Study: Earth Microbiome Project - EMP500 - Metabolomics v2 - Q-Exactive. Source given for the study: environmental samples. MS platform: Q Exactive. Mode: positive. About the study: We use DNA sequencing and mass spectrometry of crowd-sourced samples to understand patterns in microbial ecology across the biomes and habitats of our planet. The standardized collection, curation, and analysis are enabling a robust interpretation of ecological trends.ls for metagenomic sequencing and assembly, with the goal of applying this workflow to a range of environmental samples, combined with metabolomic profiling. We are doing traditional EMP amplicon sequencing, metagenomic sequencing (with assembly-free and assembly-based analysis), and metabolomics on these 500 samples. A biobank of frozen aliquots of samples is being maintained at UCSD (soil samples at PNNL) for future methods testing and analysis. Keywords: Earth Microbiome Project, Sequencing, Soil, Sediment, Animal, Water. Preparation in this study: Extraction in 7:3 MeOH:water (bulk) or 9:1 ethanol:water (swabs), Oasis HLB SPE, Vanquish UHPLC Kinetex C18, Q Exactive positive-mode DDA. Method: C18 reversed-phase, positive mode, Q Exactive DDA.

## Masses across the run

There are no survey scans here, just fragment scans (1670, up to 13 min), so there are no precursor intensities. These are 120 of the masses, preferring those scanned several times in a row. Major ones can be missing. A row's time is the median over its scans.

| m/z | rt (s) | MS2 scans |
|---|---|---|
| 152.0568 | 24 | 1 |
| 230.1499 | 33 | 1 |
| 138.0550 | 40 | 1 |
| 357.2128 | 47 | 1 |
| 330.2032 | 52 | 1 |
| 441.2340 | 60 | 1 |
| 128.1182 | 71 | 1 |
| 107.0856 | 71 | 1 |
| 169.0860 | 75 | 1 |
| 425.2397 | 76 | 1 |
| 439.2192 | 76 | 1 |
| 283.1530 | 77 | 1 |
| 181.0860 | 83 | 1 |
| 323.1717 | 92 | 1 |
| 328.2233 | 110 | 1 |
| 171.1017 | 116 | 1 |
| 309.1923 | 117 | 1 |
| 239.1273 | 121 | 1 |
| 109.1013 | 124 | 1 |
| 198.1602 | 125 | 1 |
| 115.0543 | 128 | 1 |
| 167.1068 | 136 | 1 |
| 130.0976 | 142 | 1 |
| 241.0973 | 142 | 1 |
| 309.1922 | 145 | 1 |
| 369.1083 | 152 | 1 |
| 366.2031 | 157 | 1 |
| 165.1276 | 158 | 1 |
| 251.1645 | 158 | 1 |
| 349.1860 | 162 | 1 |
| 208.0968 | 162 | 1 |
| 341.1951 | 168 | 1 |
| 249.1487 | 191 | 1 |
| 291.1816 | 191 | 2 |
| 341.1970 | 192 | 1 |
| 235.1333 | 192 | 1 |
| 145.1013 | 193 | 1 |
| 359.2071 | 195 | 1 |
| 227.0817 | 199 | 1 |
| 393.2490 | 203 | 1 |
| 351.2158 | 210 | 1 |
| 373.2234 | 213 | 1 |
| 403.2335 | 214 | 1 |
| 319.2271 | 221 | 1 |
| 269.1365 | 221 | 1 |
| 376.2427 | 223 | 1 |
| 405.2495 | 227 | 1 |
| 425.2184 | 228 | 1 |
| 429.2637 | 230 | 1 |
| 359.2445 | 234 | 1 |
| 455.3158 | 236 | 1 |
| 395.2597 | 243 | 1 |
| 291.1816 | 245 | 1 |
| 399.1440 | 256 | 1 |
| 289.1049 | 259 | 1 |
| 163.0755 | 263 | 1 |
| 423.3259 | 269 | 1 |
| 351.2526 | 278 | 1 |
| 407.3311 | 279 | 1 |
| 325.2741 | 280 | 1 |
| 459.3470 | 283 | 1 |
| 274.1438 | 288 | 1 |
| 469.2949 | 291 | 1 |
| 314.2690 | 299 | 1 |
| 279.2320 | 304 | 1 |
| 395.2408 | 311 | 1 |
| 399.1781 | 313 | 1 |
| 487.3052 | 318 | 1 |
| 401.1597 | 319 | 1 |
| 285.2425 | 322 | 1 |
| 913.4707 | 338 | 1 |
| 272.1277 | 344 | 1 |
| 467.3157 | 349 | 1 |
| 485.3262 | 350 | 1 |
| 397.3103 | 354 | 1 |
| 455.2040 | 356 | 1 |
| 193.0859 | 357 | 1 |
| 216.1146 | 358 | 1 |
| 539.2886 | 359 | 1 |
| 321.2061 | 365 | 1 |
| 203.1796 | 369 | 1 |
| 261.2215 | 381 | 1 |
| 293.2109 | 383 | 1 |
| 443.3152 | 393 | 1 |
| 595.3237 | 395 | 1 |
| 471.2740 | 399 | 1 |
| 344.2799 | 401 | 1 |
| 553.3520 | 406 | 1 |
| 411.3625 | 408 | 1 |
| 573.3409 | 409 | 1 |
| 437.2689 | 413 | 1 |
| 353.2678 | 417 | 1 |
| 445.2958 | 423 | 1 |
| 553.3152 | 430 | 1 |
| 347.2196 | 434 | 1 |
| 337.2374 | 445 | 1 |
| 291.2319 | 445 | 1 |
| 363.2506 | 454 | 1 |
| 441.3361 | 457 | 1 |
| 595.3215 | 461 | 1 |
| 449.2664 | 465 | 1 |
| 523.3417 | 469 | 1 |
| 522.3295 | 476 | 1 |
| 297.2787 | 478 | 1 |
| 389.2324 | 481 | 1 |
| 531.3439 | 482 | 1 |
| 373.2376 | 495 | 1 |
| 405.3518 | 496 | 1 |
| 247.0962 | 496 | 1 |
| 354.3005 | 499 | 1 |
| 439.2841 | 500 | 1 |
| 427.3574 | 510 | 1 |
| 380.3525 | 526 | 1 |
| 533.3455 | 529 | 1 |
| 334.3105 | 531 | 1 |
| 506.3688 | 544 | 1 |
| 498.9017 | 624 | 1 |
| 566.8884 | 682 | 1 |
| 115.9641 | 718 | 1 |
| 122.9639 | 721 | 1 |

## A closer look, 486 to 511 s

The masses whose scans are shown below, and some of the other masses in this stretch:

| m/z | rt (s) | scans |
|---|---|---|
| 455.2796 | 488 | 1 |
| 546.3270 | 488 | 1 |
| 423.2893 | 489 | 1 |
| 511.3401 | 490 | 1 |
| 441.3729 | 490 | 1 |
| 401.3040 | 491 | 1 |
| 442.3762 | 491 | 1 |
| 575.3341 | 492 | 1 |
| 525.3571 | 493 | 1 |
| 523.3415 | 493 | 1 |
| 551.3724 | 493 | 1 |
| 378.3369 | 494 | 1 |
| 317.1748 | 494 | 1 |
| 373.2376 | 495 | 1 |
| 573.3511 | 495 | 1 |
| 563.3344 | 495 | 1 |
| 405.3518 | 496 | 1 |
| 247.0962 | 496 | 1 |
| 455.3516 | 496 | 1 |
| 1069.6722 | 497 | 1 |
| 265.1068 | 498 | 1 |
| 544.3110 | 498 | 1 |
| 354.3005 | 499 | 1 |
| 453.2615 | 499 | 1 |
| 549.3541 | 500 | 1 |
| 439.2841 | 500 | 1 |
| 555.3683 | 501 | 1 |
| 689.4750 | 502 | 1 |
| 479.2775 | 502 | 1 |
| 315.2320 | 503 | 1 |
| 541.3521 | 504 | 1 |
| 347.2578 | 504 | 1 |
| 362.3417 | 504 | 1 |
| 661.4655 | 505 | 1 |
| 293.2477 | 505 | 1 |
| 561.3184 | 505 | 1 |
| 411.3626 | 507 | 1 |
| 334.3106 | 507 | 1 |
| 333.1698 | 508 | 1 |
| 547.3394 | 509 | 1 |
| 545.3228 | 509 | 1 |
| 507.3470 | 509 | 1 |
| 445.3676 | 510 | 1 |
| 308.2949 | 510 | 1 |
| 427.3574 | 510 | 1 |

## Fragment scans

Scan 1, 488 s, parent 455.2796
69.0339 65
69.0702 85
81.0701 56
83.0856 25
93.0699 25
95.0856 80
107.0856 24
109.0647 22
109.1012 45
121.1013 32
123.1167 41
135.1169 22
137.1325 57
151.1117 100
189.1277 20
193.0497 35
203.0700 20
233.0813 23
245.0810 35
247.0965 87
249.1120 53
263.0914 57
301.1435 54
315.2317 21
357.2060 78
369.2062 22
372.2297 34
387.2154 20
Tentative composition C28H39O5+. (p = 0.67).
Peak assignments:
69.0339 C4H5O+
69.0702 C5H9+
81.0701 C6H9+
83.0856 C6H11+
93.0699 C7H9+
95.0856 C7H11+
107.0856 C8H11+
109.0647 C7H9O+
109.1012 C8H13+
137.1325 C10H17+
151.1117 C10H15O+
189.1277 C13H17O+
193.0497 C10H9O4+
203.0700 C12H11O3+
233.0813 C13H13O4+
245.0810 C14H13O4+
247.0965 C14H15O4+
249.1120 C14H17O4+
263.0914 C14H15O5+ (loss of C14H24)
301.1435 C18H21O4+ (loss of C10H18O)
315.2317 C21H31O2+ (loss of C7H8O3)
357.2060 C22H29O4+ (loss of C6H10O)
369.2062 C23H29O4+ (loss of C5H10O)
372.2297 C23H32O4+•

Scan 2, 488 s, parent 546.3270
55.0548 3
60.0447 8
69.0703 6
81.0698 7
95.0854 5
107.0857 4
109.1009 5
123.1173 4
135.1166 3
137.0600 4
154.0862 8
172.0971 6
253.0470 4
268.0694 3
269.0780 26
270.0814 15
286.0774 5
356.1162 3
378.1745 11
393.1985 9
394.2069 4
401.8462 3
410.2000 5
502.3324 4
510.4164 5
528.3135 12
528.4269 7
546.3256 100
By mass alone: 172.0971 C8H14NO3+, 154.0862 C8H12NO2+, 137.0600 C8H9O2+, 109.1009 C8H13+, 107.0857 C8H11+, 95.0854 C7H11+, 81.0698 C6H9+, 69.0703 C5H9+, 60.0447 C2H6NO+.

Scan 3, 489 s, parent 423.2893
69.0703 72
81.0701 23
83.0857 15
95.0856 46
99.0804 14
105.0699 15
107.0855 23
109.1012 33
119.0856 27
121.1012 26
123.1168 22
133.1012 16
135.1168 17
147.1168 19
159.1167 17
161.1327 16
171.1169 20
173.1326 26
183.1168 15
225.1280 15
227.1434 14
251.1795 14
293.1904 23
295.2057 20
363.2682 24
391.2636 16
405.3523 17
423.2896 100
The ion is C28H39O3+. (p = 0.91).
Peak assignments:
69.0703 C5H9+
81.0701 C6H9+
83.0857 C6H11+
95.0856 C7H11+
99.0804 C6H11O+
105.0699 C8H9+
107.0855 C8H11+
109.1012 C8H13+
119.0856 C9H11+
159.1167 C12H15+
161.1327 C12H17+
171.1169 C13H15+
173.1326 C13H17+
183.1168 C14H15+
225.1280 C16H17O+ (loss of C12H22O2)
227.1434 C16H19O+ (loss of C12H20O2)
251.1795 C19H23+ (loss of C9H16O3)
293.1904 C21H25O+ (loss of C7H14O2)
295.2057 C21H27O+ (loss of C7H12O2)
363.2682 C26H35O+ (loss of C2H4O2)
391.2636 C27H35O2+ (loss of CH4O)
423.2896 C28H39O3+ (precursor)

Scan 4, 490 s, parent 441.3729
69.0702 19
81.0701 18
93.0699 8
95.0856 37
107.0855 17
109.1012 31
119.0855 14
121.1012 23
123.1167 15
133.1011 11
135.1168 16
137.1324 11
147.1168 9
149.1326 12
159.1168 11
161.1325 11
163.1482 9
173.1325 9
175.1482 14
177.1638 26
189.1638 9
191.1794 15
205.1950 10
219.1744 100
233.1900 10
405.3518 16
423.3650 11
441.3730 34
C30H49O2+; most likely C30H48O2 as [M+H]+. No structure assigned. (p = 0.93).
Peak assignments:
69.0702 C5H9+
81.0701 C6H9+
93.0699 C7H9+
95.0856 C7H11+
107.0855 C8H11+
109.1012 C8H13+
119.0855 C9H11+
137.1324 C10H17+
149.1326 C11H17+
159.1168 C12H15+
161.1325 C12H17+
163.1482 C12H19+
173.1325 C13H17+
175.1482 C13H19+
177.1638 C13H21+
189.1638 C14H21+
191.1794 C14H23+
205.1950 C15H25+
219.1744 C15H23O+
233.1900 C16H25O+
405.3518 C30H45+ (loss of 2 H2O)
441.3730 C30H49O2+ (precursor)

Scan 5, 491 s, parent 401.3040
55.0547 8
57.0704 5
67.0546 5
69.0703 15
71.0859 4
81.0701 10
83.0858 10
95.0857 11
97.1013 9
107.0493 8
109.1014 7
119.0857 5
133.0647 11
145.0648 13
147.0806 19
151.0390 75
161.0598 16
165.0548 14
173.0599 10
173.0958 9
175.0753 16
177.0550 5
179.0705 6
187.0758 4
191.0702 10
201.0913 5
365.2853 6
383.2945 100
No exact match. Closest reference: Ginkgolic acid ii, CCCCCCC=CCCCCCCCCCc1cccc(O)c1C(=O)O ([M+H]+ 375.2894), shifted by +26.0157 (+C2H2). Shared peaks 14, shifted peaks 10. Ion C26H41O3+, neutral C26H40O3. The link is tentative.
Peak assignments:
57.0704 C4H9+
67.0546 C5H7+
69.0703 C5H9+
71.0859 C5H11+
83.0858 C6H11+
95.0857 C7H11+
97.1013 C7H13+
107.0493 C7H7O+
109.1014 C8H13+
133.0647 C9H9O+
145.0648 C10H9O+
147.0806 C10H11O+
151.0390 C8H7O3+
161.0598 C10H9O2+
165.0548 C9H9O3+
173.0958 C12H13O+
175.0753 C11H11O2+
177.0550 C10H9O3+
179.0705 C10H11O3+
187.0758 C12H11O2+
191.0702 C11H11O3+
201.0913 C13H13O2+
383.2945 C26H39O2+ (loss of H2O)

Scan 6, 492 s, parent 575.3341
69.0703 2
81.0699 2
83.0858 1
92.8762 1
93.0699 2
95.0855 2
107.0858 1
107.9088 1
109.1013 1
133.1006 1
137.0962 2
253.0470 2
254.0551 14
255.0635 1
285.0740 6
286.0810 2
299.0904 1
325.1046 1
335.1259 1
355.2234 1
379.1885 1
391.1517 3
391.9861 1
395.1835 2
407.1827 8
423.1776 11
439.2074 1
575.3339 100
Tentative composition C34H48NaO6+. (p = 0.56).
Peak assignments:
69.0703 C5H9+
81.0699 C6H9+
83.0858 C6H11+
93.0699 C7H9+
95.0855 C7H11+
107.0858 C8H11+
109.1013 C8H13+
137.0962 C9H13O+
253.0470 C13H10NaO4+
254.0551 C13H11NaO4+•
255.0635 C13H12NaO4+
285.0740 C14H14NaO5+
286.0810 C14H15NaO5+•
325.1046 C17H18NaO5+
335.1259 C19H20NaO4+
355.2234 C21H32NaO3+
379.1885 C22H28NaO4+ (loss of C12H20O2)
391.1517 C22H24NaO5+ (loss of C12H24O)
395.1835 C22H28NaO5+ (loss of C12H20O)
407.1827 C23H28NaO5+ (loss of C11H20O)
423.1776 C23H28NaO6+ (loss of C11H20)
575.3339 C34H48NaO6+ (precursor)

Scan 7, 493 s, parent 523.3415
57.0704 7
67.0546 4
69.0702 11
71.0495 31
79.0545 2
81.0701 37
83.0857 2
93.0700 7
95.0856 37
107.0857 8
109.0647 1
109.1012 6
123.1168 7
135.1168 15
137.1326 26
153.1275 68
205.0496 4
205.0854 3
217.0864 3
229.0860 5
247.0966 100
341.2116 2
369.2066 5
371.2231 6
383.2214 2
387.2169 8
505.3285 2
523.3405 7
Formula only (level 4): ion C33H47O5+; adduct uncertain.
Peak assignments:
57.0704 C4H9+
67.0546 C5H7+
69.0702 C5H9+
71.0495 C4H7O+
81.0701 C6H9+
93.0700 C7H9+
95.0856 C7H11+
107.0857 C8H11+
109.1012 C8H13+
137.1326 C10H17+
153.1275 C10H17O+
229.0860 C14H13O3+
247.0966 C14H15O4+
369.2066 C23H29O4+ (loss of C10H18O)
387.2169 C23H31O5+ (loss of C10H16)
523.3405 C33H47O5+ (precursor)

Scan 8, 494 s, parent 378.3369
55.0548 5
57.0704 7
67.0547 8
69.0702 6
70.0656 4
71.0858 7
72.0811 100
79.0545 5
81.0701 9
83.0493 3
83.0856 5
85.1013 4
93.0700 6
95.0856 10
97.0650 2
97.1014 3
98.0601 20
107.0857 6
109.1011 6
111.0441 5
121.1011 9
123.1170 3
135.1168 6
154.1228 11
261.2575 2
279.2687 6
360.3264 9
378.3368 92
C24H44NO2+; most likely C24H43NO2 as [M+H]+. No structure assigned. (p = 0.72).
Peak assignments:
55.0548 C4H7+
57.0704 C4H9+
67.0547 C5H7+
69.0702 C5H9+
70.0656 C4H8N+
71.0858 C5H11+
72.0811 C4H10N+
79.0545 C6H7+
81.0701 C6H9+
83.0856 C6H11+
85.1013 C6H13+
93.0700 C7H9+
95.0856 C7H11+
98.0601 C5H8NO+
107.0857 C8H11+
109.1011 C8H13+
111.0441 C6H7O2+
154.1228 C9H16NO+
279.2687 C19H35O+ (loss of C5H9NO)
360.3264 C24H42NO+ (loss of H2O)
378.3368 C24H44NO2+ (precursor)

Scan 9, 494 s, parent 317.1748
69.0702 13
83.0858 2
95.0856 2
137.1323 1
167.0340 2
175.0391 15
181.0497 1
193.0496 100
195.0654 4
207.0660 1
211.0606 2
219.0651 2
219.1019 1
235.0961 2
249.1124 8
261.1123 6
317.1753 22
The ion is C19H25O4+. (p = 0.99).
Peak assignments:
69.0702 C5H9+
175.0391 C10H7O3+ (loss of C9H18O)
193.0496 C10H9O4+ (loss of C9H16)
249.1124 C14H17O4+ (loss of C5H8)
261.1123 C15H17O4+ (loss of C4H8)
317.1753 C19H25O4+ (precursor)

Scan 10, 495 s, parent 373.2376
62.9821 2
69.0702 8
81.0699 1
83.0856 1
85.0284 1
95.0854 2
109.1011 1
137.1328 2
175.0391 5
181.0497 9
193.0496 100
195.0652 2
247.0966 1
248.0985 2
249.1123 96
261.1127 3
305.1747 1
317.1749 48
The ion is C23H33O4+. (p = 1.00).
Peak assignments:
69.0702 C5H9+
175.0391 C10H7O3+ (loss of C13H26O)
181.0497 C9H9O4+ (loss of C14H24)
193.0496 C10H9O4+ (loss of C13H24)
249.1123 C14H17O4+ (loss of C9H16)
317.1749 C19H25O4+ (loss of C4H8)

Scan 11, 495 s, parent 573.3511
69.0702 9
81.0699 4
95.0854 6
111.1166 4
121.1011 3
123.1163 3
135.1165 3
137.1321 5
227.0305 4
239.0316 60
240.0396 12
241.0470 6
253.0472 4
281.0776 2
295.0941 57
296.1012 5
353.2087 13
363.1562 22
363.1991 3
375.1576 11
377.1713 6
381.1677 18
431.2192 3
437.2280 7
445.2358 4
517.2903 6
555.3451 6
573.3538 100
By mass alone: 137.1321 C10H17+, 111.1166 C8H15+, 95.0854 C7H11+, 81.0699 C6H9+, 69.0702 C5H9+.

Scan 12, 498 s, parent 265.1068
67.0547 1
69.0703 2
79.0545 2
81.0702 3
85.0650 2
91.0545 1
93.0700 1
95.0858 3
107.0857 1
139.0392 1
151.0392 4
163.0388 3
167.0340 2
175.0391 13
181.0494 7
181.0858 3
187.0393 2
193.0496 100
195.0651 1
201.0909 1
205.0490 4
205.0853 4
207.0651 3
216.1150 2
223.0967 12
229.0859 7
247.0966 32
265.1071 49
The ion is C14H17O5+. (p = 0.98).
Peak assignments:
175.0391 C10H7O3+ (loss of C4H10O2)
181.0494 C9H9O4+ (loss of C5H8O)
193.0496 C10H9O4+ (loss of C4H8O)
205.0490 C11H9O4+ (loss of C3H8O)
223.0967 C12H15O4+ (loss of C2H2O)
229.0859 C14H13O3+ (loss of 2 H2O)
247.0966 C14H15O4+ (loss of H2O)
265.1071 C14H17O5+ (precursor)

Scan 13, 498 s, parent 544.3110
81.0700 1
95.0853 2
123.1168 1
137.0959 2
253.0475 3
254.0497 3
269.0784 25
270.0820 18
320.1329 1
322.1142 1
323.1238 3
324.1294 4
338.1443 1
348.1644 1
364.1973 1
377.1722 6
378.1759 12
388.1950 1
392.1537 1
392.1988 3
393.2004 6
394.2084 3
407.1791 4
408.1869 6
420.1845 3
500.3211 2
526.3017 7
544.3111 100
By mass alone: 137.0959 C9H13O+, 95.0853 C7H11+, 81.0700 C6H9+.

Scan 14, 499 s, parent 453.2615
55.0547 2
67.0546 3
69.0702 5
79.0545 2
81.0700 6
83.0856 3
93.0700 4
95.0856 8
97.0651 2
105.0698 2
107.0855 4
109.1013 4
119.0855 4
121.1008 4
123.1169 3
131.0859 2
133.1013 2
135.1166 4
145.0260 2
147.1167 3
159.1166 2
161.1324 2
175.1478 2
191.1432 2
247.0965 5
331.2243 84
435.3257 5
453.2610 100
C26H38NaO5+; most likely C26H38O5 as [M+Na]+. No structure assigned. (p = 0.72).
Peak assignments:
69.0702 C5H9+
81.0700 C6H9+
93.0700 C7H9+
95.0856 C7H11+
107.0855 C8H11+
109.1013 C8H13+
119.0855 C9H11+
247.0965 C14H15O4+
331.2243 C19H32NaO3+ (loss of C7H6O2)
453.2610 C26H38NaO5+ (precursor)

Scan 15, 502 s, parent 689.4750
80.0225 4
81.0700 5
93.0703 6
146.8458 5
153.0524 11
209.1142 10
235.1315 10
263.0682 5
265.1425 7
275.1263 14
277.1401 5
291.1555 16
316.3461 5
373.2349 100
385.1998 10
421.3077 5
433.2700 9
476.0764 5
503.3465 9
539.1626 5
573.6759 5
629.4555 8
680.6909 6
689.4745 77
By mass alone: 93.0703 C7H9+, 81.0700 C6H9+.

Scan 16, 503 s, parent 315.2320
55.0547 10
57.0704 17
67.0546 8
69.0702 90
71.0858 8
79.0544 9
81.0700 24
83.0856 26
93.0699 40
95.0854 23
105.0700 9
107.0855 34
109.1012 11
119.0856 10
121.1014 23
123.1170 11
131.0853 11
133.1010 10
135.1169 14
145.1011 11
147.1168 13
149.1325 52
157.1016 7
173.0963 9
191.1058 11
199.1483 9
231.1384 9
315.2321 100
The ion is C21H31O2+. (p = 1.00).
Peak assignments:
55.0547 C4H7+
57.0704 C4H9+
67.0546 C5H7+
69.0702 C5H9+
71.0858 C5H11+
79.0544 C6H7+
81.0700 C6H9+
83.0856 C6H11+
93.0699 C7H9+
95.0854 C7H11+
105.0700 C8H9+
107.0855 C8H11+
109.1012 C8H13+
119.0856 C9H11+ (loss of C12H20O2)
131.0853 C10H11+ (loss of C11H20O2)
145.1011 C11H13+ (loss of C10H18O2)
149.1325 C11H17+ (loss of C10H14O2)
157.1016 C12H13+ (loss of C9H18O2)
173.0963 C12H13O+ (loss of C9H18O)
191.1058 C12H15O2+ (loss of C9H16)
199.1483 C15H19+ (loss of C6H12O2)
231.1384 C15H19O2+ (loss of C6H12)
315.2321 C21H31O2+ (precursor)

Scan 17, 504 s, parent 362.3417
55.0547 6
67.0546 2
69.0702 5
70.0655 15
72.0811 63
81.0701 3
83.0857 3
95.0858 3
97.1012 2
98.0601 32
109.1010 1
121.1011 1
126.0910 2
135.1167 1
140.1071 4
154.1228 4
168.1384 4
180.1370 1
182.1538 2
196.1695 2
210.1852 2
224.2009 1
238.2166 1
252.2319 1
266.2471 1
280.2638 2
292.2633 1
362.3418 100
A weak lead: FA 20:2 amide of pyrrolidine, C24H43NO, [M+H]+. (p = 0.79).
Peak assignments:
55.0547 C4H7+
69.0702 C5H9+
70.0655 C4H8N+
72.0811 C4H10N+
81.0701 C6H9+
83.0857 C6H11+
95.0858 C7H11+
98.0601 C5H8NO+
140.1071 C8H14NO+
154.1228 C9H16NO+
168.1384 C10H18NO+ (loss of C14H26)
362.3418 C24H44NO+ (precursor)

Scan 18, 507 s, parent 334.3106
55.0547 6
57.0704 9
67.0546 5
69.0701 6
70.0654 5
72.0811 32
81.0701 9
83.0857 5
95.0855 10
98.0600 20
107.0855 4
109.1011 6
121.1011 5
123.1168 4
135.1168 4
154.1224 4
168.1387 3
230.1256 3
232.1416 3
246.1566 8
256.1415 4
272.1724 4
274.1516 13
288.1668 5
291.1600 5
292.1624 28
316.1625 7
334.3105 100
Tentative composition C22H40NO+. (p = 0.80). Likely class: Pyrrolidines.
Peak assignments:
55.0547 C4H7+
57.0704 C4H9+
67.0546 C5H7+
69.0701 C5H9+
70.0654 C4H8N+
72.0811 C4H10N+
81.0701 C6H9+
83.0857 C6H11+
95.0855 C7H11+
98.0600 C5H8NO+
107.0855 C8H11+
109.1011 C8H13+
154.1224 C9H16NO+ (loss of C13H24)
168.1387 C10H18NO+ (loss of C12H22)
334.3105 C22H40NO+ (precursor)

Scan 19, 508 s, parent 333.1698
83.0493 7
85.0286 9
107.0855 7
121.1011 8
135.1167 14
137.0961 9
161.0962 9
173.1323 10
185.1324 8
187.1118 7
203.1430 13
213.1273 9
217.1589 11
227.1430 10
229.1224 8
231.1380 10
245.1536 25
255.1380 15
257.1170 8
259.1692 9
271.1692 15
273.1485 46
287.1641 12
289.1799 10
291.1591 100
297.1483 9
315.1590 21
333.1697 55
The ion is C19H25O5+. (p = 1.00).
Peak assignments:
83.0493 C5H7O+
85.0286 C4H5O2+
107.0855 C8H11+
137.0961 C9H13O+ (loss of C10H12O4)
161.0962 C11H13O+ (loss of C8H12O4)
173.1323 C13H17+ (loss of C6H8O5)
185.1324 C14H17+ (loss of C5H8O5)
187.1118 C13H15O+ (loss of C6H10O4)
203.1430 C14H19O+ (loss of C5H6O4)
213.1273 C15H17O+ (loss of C4H8O4)
217.1589 C15H21O+ (loss of C4H4O4)
227.1430 C16H19O+ (loss of C3H6O4)
229.1224 C15H17O2+ (loss of C4H8O3)
231.1380 C15H19O2+ (loss of C4H6O3)
245.1536 C16H21O2+ (loss of C3H4O3)
255.1380 C17H19O2+ (loss of C2H6O3)
257.1170 C16H17O3+ (loss of C3H8O2)
259.1692 C17H23O2+ (loss of C2H2O3)
271.1692 C18H23O2+ (loss of CH2O3)
273.1485 C17H21O3+ (loss of C2H4O2)
287.1641 C18H23O3+ (loss of CH2O2)
289.1799 C18H25O3+ (loss of CO2)
291.1591 C17H23O4+ (loss of C2H2O)
297.1483 C19H21O3+ (loss of 2 H2O)
315.1590 C19H23O4+ (loss of H2O)
333.1697 C19H25O5+ (precursor)

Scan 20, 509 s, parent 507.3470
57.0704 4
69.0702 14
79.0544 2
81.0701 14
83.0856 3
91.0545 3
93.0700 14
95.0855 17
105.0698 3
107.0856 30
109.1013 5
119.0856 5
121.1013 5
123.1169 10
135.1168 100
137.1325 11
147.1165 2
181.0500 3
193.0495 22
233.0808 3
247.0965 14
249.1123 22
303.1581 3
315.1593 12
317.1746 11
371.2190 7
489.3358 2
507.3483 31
Level 4: C33H47O4+.
Peak assignments:
57.0704 C4H9+
69.0702 C5H9+
81.0701 C6H9+
93.0700 C7H9+
95.0855 C7H11+
107.0856 C8H11+
109.1013 C8H13+
119.0856 C9H11+
137.1325 C10H17+
193.0495 C10H9O4+
247.0965 C14H15O4+
249.1123 C14H17O4+
315.1593 C19H23O4+ (loss of C14H24)
317.1746 C19H25O4+ (loss of C14H22)
507.3483 C33H47O4+ (precursor)

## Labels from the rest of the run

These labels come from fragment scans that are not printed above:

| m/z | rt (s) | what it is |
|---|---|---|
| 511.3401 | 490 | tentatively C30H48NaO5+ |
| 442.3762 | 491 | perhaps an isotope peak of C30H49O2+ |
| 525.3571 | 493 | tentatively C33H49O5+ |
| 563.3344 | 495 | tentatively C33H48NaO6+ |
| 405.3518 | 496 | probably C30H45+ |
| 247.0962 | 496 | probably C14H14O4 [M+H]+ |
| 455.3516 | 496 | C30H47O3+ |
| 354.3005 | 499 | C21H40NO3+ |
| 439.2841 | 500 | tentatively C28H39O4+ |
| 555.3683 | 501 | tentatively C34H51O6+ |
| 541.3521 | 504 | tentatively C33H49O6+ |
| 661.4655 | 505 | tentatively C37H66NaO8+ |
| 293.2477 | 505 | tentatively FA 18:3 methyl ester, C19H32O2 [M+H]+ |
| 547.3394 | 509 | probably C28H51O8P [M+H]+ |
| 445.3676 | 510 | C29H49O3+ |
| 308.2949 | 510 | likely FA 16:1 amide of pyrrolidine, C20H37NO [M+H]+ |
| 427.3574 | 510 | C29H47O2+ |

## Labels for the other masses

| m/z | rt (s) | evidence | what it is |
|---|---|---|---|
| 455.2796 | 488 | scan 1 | tentatively C28H39O5+ |
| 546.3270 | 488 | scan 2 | unknown |
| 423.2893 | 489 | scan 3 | C28H39O3+ |
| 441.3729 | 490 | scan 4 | probably C30H48O2 [M+H]+ |
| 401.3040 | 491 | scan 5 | probably C26H40O3 [M+H]+ |
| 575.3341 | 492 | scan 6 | tentatively C34H48NaO6+ |
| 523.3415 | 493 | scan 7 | C33H47O5+ |
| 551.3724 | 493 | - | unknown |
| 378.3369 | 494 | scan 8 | probably C24H43NO2 [M+H]+ |
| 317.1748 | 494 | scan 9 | C19H25O4+ |
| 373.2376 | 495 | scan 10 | C23H33O4+ |
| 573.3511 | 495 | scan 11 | unknown |
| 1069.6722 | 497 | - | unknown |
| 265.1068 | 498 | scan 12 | C14H17O5+ |
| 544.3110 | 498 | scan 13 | unknown |
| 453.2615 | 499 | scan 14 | probably C26H38O5 [M+Na]+ |
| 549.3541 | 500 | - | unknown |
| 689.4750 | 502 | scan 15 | unknown |
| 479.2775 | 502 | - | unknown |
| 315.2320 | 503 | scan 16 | C21H31O2+ |
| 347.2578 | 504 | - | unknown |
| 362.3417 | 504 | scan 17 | tentatively FA 20:2 amide of pyrrolidine, C24H43NO [M+H]+ |
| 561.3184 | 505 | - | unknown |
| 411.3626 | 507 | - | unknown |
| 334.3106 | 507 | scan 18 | tentatively C22H40NO+ |
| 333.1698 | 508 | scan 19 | C19H25O5+ |
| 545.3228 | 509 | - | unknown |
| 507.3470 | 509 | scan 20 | C33H47O4+ |